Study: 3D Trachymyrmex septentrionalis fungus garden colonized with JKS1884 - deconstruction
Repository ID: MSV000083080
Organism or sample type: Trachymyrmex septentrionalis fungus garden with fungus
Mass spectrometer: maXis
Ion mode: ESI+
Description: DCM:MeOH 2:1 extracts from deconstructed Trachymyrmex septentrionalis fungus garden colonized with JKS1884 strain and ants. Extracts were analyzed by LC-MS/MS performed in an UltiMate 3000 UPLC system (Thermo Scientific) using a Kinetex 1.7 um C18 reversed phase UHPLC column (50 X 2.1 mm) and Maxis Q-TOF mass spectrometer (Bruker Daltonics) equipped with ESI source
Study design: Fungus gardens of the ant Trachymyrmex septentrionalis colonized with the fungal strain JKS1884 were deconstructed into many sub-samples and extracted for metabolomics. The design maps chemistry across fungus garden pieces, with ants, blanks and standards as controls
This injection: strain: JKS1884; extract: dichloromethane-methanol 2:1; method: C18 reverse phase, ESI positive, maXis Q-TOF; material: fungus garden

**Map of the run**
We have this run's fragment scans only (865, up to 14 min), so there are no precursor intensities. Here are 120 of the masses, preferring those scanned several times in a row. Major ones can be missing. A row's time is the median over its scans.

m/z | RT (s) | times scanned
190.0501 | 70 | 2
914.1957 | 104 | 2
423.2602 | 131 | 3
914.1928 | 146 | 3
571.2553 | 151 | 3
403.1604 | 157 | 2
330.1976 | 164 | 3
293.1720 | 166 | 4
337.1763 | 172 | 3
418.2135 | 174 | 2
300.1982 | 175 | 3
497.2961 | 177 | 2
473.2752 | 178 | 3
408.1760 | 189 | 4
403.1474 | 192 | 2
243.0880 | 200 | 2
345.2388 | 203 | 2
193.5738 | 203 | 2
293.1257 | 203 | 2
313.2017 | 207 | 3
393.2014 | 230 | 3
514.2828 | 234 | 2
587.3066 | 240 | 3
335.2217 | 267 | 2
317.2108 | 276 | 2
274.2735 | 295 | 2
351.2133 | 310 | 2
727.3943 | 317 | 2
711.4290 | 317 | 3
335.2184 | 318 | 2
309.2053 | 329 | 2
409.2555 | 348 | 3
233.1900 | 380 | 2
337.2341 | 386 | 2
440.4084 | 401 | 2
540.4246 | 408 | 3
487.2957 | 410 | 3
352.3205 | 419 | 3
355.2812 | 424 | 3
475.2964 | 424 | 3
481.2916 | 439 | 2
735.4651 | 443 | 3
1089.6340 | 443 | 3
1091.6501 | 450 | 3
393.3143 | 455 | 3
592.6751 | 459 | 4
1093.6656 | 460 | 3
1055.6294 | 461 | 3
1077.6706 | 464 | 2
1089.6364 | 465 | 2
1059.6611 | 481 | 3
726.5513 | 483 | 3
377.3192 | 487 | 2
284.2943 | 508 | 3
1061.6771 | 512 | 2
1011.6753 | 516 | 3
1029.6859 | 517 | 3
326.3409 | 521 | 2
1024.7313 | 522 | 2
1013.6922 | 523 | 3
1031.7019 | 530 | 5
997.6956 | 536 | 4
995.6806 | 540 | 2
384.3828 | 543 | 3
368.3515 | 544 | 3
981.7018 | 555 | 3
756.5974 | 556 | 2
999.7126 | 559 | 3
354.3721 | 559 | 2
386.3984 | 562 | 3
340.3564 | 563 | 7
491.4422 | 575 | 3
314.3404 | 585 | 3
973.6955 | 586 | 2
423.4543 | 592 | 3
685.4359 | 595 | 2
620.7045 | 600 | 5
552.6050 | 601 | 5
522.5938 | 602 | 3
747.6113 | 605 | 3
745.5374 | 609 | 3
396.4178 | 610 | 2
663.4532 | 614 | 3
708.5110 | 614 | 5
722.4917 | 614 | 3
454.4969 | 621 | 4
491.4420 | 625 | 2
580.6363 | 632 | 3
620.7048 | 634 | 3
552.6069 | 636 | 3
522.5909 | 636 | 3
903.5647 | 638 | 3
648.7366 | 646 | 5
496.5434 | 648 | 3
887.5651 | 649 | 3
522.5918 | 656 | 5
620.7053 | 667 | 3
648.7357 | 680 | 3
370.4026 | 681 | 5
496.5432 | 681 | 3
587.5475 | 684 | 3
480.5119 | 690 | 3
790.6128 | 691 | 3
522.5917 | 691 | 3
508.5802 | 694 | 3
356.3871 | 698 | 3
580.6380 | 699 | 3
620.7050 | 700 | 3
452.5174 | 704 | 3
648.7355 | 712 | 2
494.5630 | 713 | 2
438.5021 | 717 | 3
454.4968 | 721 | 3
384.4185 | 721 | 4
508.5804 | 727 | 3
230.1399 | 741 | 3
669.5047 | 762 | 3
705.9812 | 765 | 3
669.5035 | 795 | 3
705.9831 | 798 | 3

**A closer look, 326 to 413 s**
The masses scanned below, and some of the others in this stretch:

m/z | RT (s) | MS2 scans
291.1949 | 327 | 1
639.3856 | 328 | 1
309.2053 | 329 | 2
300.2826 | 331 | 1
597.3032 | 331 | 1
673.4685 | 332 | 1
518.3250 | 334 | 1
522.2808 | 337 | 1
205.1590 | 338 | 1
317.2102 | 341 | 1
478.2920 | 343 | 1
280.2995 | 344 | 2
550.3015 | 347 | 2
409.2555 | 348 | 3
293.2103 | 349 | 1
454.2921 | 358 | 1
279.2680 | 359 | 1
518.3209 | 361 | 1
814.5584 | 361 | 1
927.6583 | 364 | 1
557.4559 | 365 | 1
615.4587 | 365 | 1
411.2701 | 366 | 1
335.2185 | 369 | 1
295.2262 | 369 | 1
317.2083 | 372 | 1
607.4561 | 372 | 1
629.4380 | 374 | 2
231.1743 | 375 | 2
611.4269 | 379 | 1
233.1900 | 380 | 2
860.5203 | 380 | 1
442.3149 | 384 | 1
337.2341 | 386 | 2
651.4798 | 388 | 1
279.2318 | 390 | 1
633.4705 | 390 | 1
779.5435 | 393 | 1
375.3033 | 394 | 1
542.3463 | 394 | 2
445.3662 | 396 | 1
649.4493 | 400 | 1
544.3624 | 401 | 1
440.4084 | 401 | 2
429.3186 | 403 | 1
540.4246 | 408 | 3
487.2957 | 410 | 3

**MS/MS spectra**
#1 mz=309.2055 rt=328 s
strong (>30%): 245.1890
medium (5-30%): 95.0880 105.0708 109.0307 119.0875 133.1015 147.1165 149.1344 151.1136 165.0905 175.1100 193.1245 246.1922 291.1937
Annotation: The ion is C18H29O4+. This scan alone may not settle the call.

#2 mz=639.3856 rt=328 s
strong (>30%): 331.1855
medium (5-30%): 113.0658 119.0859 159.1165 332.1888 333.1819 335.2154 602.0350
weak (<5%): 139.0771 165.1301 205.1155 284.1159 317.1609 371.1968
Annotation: By mass alone: 159.1165 C12H15+, 119.0859 C9H11+.

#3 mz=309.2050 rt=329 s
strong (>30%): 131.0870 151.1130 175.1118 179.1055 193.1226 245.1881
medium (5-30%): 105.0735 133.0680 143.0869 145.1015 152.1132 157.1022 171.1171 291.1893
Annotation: The ion is C18H29O4+. This scan alone may not settle the call.

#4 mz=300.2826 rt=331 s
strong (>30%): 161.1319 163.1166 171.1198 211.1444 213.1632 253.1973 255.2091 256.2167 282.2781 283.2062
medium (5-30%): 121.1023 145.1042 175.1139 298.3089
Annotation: No confident match or formula.

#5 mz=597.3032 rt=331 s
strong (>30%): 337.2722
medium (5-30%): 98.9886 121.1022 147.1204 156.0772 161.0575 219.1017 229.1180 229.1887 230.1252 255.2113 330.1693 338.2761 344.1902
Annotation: Best ion formula, uncertain: C27H50O12P+. This scan alone may not settle the call.

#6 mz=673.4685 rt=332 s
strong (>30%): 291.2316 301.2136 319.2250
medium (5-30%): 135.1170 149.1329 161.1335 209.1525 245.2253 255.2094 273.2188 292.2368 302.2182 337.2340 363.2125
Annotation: By mass alone: 161.1335 C12H17+, 149.1329 C11H17+, 135.1170 C10H15+.

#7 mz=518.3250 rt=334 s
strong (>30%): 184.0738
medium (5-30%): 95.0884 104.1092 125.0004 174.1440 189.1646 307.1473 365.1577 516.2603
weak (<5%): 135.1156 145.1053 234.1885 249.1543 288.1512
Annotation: Tentatively the lipid LPC 18:3 (C26H48NO7P, [M+H]+).
Peaks: 189.1646 = C14H21+ | 184.0738 = C5H15NO4P+ | 125.0004 = C2H6O4P+

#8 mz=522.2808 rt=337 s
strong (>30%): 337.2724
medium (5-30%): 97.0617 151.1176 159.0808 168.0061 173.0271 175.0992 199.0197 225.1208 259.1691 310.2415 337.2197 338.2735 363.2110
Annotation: Best ion formula, uncertain: C24H45NO9P+.

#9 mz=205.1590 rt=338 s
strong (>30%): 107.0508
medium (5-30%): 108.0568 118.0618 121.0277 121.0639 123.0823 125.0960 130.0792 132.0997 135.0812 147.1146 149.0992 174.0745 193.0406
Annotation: The ion is C14H21O+. This scan alone may not settle the call. Much of the strong signal is not assigned to this ion.

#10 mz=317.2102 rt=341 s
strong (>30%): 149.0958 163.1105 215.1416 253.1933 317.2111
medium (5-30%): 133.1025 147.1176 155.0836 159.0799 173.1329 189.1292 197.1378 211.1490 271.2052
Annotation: Best ion formula, uncertain: C20H29O3+. This scan alone may not settle the call.

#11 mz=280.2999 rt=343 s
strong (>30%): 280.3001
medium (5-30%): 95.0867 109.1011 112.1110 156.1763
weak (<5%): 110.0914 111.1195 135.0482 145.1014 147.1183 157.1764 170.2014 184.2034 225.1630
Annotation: Best ion formula, uncertain: C19H38N+. This scan alone may not settle the call.

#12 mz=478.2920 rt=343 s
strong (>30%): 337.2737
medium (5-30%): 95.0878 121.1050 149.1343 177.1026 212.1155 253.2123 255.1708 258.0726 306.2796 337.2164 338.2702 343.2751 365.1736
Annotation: Fragments are those of a lysophosphatidylethanolamine. Mass fits LPE 18:2, C23H44NO7P, as [M+H]+.
Peaks: 365.1736 = C16H30O7P+ (C7H15N lost) | 338.2702 = C20H36NO3+ (C3H9O4P lost) | 337.2737 = C21H37O3+ (C2H8NO4P lost) | 337.2164 = C16H34O5P+ (C7H11NO2 lost) | 306.2796 = C20H36NO+ (C3H9O6P lost)

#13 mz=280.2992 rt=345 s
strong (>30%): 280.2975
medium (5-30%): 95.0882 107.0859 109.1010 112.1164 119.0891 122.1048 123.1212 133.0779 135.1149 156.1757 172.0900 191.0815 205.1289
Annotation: By mass alone: 156.1757 C10H22N+, 109.1010 C8H13+.

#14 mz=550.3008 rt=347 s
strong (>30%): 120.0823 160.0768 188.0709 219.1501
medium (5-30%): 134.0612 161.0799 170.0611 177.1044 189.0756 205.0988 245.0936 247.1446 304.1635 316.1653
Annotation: C30H40N5O5+; most likely C30H39N5O5 as [M+H]+. No structure assigned.
Peaks: 316.1653 = C17H22N3O3+ | 304.1635 = C11H22N5O5+ | 247.1446 = C14H19N2O2+ | 245.0936 = C13H13N2O3+ | 219.1501 = C13H19N2O+ | 188.0709 = C11H10NO2+ | 170.0611 = C11H8NO+ | 160.0768 = C10H10NO+ | 134.0612 = C8H8NO+

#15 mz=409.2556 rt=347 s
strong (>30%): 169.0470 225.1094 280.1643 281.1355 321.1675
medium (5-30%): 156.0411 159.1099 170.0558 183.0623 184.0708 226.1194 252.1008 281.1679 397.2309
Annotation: By mass alone: 170.0558 C6H8N3O3+. Tentative formulas, best first: C21H38NaO6+ 0.08.

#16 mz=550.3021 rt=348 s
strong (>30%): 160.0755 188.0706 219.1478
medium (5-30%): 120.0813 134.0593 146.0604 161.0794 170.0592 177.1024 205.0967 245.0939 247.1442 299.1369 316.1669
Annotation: C30H40N5O5+; most likely C30H39N5O5 as [M+H]+. No structure assigned.
Peaks: 316.1669 = C17H22N3O3+ | 299.1369 = C12H19N4O5+ | 247.1442 = C14H19N2O2+ | 245.0939 = C13H13N2O3+ | 205.0967 = C11H13N2O2+ | 188.0706 = C11H10NO2+ | 177.1024 = C10H13N2O+ | 170.0592 = C9H6N4+• | 160.0755 = C10H10NO+ | 146.0604 = C9H8NO+ | 120.0813 = C8H10N+

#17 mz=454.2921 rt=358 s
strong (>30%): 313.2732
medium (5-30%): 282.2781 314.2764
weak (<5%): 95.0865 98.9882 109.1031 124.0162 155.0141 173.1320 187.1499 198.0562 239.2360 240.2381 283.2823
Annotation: LPE 16:0, C21H44NO7P, [M+H]+; lysophosphatidylethanolamine by its class-specific fragments. Branching and the place of the chain on the backbone are not determined.
Peaks: 313.2732 = C19H37O3+ (C2H8NO4P lost) | 282.2781 = C18H36NO+ (C3H9O6P lost)

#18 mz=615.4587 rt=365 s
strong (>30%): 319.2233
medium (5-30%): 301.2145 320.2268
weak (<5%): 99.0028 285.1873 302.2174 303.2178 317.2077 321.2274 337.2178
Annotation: The ion is C36H64NaO6+. Class: Fatty Acyls.
Peaks: 319.2233 = C18H32NaO3+ | 301.2145 = C18H30NaO2+

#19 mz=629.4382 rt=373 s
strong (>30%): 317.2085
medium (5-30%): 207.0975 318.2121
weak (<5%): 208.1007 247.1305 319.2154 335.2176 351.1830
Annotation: Best ion formula, uncertain: C36H62NaO7+. Another ion of the same compound would help confirm this.
Peaks: 317.2085 = C18H30NaO3+ | 247.1305 = C13H20NaO3+

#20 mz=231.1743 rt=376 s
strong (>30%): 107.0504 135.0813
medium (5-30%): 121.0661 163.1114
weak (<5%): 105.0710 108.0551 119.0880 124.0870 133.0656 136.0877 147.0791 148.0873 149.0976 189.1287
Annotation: Best ion formula, uncertain: C16H23O+.

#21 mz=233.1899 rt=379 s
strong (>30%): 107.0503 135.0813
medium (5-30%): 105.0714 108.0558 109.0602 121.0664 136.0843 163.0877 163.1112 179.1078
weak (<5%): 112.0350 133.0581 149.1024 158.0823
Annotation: Best ion formula, uncertain: C16H25O+. This scan alone may not settle the call.
Peaks: 163.1112 = C11H15O+ (C5H10 lost) | 135.0813 = C9H11O+ (C7H14 lost) | 107.0503 = C7H7O+ (C9H18 lost)

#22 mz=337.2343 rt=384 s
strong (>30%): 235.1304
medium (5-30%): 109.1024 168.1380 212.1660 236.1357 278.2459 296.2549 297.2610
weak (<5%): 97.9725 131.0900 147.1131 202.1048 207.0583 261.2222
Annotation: [M+Na]+ of C18H34O4; best candidate, uncertain: Dibutyl sebacate, CCCCOC(=O)CCCCCCCCC(=O)OCCCC. This scan alone may not settle the call.
Chance of each structure for C18H34O4 [M+Na]+: 0.54 Dibutyl sebacate, CCCCOC(=O)CCCCCCCCC(=O)OCCCC | 0.46 none of these
Peaks: 235.1304 = C12H20NaO3+ (C6H14O lost)

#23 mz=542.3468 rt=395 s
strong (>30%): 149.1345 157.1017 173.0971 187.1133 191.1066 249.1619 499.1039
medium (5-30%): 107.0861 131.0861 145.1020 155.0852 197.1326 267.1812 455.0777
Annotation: Best ion formula, uncertain: C32H48NO6+. This scan alone may not settle the call.
Peaks: 267.1812 = C12H27O6+ | 197.1326 = C15H17+ | 191.1066 = C12H15O2+ | 173.0971 = C12H13O+ | 157.1017 = C12H13+ | 155.0852 = C12H11+ | 145.1020 = C11H13+ | 131.0861 = C10H11+ | 107.0861 = C8H11+

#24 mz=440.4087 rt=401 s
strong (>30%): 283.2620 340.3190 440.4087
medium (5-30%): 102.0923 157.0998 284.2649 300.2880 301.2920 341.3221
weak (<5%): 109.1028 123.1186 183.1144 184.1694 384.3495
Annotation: The ion is C27H54NO3+. This scan alone may not settle the call.

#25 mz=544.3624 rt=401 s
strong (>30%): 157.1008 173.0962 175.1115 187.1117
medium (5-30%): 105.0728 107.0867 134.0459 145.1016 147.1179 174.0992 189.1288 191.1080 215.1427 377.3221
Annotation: Best ion formula, uncertain: C32H50NO6+.
Peaks: 377.3221 = C28H41+ (C4H9NO6 lost) | 215.1427 = C15H19O+ | 191.1080 = C12H15O2+ | 189.1288 = C13H17O+ | 187.1117 = C13H15O+ | 175.1115 = C12H15O+ | 173.0962 = C12H13O+ | 157.1008 = C12H13+ | 147.1179 = C11H15+ | 145.1016 = C11H13+ | 134.0459 = C4H8NO4+

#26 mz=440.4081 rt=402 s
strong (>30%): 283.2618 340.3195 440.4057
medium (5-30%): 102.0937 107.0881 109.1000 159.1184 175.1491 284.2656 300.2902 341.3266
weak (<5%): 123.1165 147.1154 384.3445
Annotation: Best ion formula, uncertain: C27H54NO3+. This scan alone may not settle the call.

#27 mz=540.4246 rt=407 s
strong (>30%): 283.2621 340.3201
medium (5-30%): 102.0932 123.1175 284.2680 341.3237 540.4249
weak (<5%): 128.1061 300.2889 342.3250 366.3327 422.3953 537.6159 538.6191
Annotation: Best ion formula, uncertain: C31H58NO6+. This scan alone may not settle the call.
Peaks: 540.4249 = precursor | 340.3201 = C21H42NO2+ | 123.1175 = C9H15+

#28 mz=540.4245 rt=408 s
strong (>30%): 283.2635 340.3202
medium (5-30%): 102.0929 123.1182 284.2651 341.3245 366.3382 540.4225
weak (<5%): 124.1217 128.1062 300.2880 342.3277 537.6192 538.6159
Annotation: C31H58NO6+; most likely C31H57NO6 as [M+H]+. No structure assigned. Class: Fatty Acyls.
Chance of each structure for C31H57NO6 [M+H]+: 0.23 CCCCCCCCCCCCCCCC(=O)OCCN1C(C)(C)CC(OC(=O)CCC(=O)O)CC1(C)C (in silico) | 0.77 none of these
Peaks: 540.4225 = precursor | 366.3382 = C23H44NO2+ (C8H14O4 lost) | 340.3202 = C21H42NO2+ | 283.2635 = C18H35O2+

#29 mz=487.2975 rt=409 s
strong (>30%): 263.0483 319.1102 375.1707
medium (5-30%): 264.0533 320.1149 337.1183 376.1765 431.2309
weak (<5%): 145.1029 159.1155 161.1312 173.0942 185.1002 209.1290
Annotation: [M+H]+ of C29H43O4P; best candidate, uncertain: CC(C)(C)c1cc2c(c(C(C)(C)C)c1)OP(=O)(O)Oc1c(cc(C(C)(C)C)cc1C(C)(C)C)C2.
Chance of each structure for C29H43O4P [M+H]+: 0.56 CC(C)(C)c1cc2c(c(C(C)(C)C)c1)OP(=O)(O)Oc1c(cc(C(C)(C)C)cc1C(C)(C)C)C2 | 0.44 none of these
Peaks: 375.1707 = C21H28O4P+ (C8H16 lost) | 319.1102 = C17H20O4P+ (C12H24 lost)

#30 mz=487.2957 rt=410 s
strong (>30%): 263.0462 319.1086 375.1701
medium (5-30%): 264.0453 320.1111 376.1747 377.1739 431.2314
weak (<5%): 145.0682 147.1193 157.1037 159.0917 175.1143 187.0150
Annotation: C29H44O4P+; most likely C29H43O4P as [M+H]+. No structure assigned. This scan alone may not settle the call.
Chance of each structure for C29H43O4P [M+H]+: 0.17 CC(C)(C)c1cc2c(c(C(C)(C)C)c1)OP(=O)(O)Oc1c(cc(C(C)(C)C)cc1C(C)(C)C)C2 | 0.83 none of these
Peaks: 319.1086 = C17H20O4P+ (C12H24 lost) | 263.0462 = C13H12O4P+

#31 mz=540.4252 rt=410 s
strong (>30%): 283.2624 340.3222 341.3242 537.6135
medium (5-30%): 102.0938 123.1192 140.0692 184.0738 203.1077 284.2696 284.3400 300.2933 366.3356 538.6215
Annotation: Best ion formula, uncertain: C31H58NO6+. This scan alone may not settle the call.
Peaks: 366.3356 = C23H44NO2+ (C8H14O4 lost) | 340.3222 = C21H42NO2+ | 283.2624 = C18H35O2+ | 203.1077 = C13H15O2+

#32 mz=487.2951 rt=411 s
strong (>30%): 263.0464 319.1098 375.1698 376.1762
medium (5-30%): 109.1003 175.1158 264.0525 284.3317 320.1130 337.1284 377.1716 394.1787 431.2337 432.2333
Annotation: C29H44O4P+; most likely C29H43O4P as [M+H]+. No structure assigned. This scan alone may not settle the call.
Chance of each structure for C29H43O4P [M+H]+: 0.17 CC(C)(C)c1cc2c(c(C(C)(C)C)c1)OP(=O)(O)Oc1c(cc(C(C)(C)C)cc1C(C)(C)C)C2 | 0.83 none of these
Peaks: 431.2337 = C25H36O4P+ (C4H8 lost) | 319.1098 = C17H20O4P+ (C12H24 lost) | 263.0464 = C13H12O4P+

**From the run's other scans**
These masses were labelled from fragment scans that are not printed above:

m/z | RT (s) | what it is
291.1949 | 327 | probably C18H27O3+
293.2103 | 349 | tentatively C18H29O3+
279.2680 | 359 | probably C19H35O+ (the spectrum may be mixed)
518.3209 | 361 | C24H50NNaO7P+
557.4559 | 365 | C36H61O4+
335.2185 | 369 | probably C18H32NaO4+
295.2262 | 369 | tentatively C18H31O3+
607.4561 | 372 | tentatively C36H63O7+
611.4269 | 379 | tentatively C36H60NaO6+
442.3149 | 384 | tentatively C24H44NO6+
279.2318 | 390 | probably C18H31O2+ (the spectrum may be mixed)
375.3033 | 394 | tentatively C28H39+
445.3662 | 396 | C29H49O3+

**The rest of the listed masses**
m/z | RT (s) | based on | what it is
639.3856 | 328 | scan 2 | unknown
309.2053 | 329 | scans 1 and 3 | probably C18H29O4+
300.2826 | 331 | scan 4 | unknown
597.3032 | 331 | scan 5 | tentatively C27H50O12P+
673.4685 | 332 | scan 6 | unknown
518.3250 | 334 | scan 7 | tentatively LPC 18:3, C26H48NO7P [M+H]+
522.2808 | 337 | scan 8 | tentatively C24H45NO9P+
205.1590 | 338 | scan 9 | probably C14H21O+ (the spectrum may be mixed)
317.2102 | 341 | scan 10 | tentatively C20H29O3+
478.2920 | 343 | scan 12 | LPE 18:2, C23H44NO7P [M+H]+
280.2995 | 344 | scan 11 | tentatively C19H38N+
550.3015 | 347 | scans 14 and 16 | probably C30H39N5O5 [M+H]+
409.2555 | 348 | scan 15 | unknown
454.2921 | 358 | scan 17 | LPE 16:0, C21H44NO7P [M+H]+
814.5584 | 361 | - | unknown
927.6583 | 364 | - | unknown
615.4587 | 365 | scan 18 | C36H64NaO6+
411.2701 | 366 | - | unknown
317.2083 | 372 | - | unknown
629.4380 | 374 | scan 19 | tentatively C36H62NaO7+
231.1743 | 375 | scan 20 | tentatively C16H23O+
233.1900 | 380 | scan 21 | tentatively C16H25O+
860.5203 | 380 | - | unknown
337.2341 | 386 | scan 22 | tentatively Dibutyl sebacate, C18H34O4 [M+Na]+, usually a lab contaminant
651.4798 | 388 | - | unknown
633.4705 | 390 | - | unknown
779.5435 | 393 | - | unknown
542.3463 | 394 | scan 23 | tentatively C32H48NO6+
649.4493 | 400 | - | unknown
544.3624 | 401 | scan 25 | tentatively C32H50NO6+
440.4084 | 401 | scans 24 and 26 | probably C27H54NO3+
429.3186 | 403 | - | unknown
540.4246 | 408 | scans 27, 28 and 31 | probably C31H57NO6 [M+H]+
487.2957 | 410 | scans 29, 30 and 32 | tentatively CC(C)(C)c1cc2c(c(C(C)(C)C)c1)OP(=O)(O)Oc1c(cc(C(C)(C)C)cc1C(C)(C)C)C2, C29H43O4P [M+H]+, usually a lab contaminant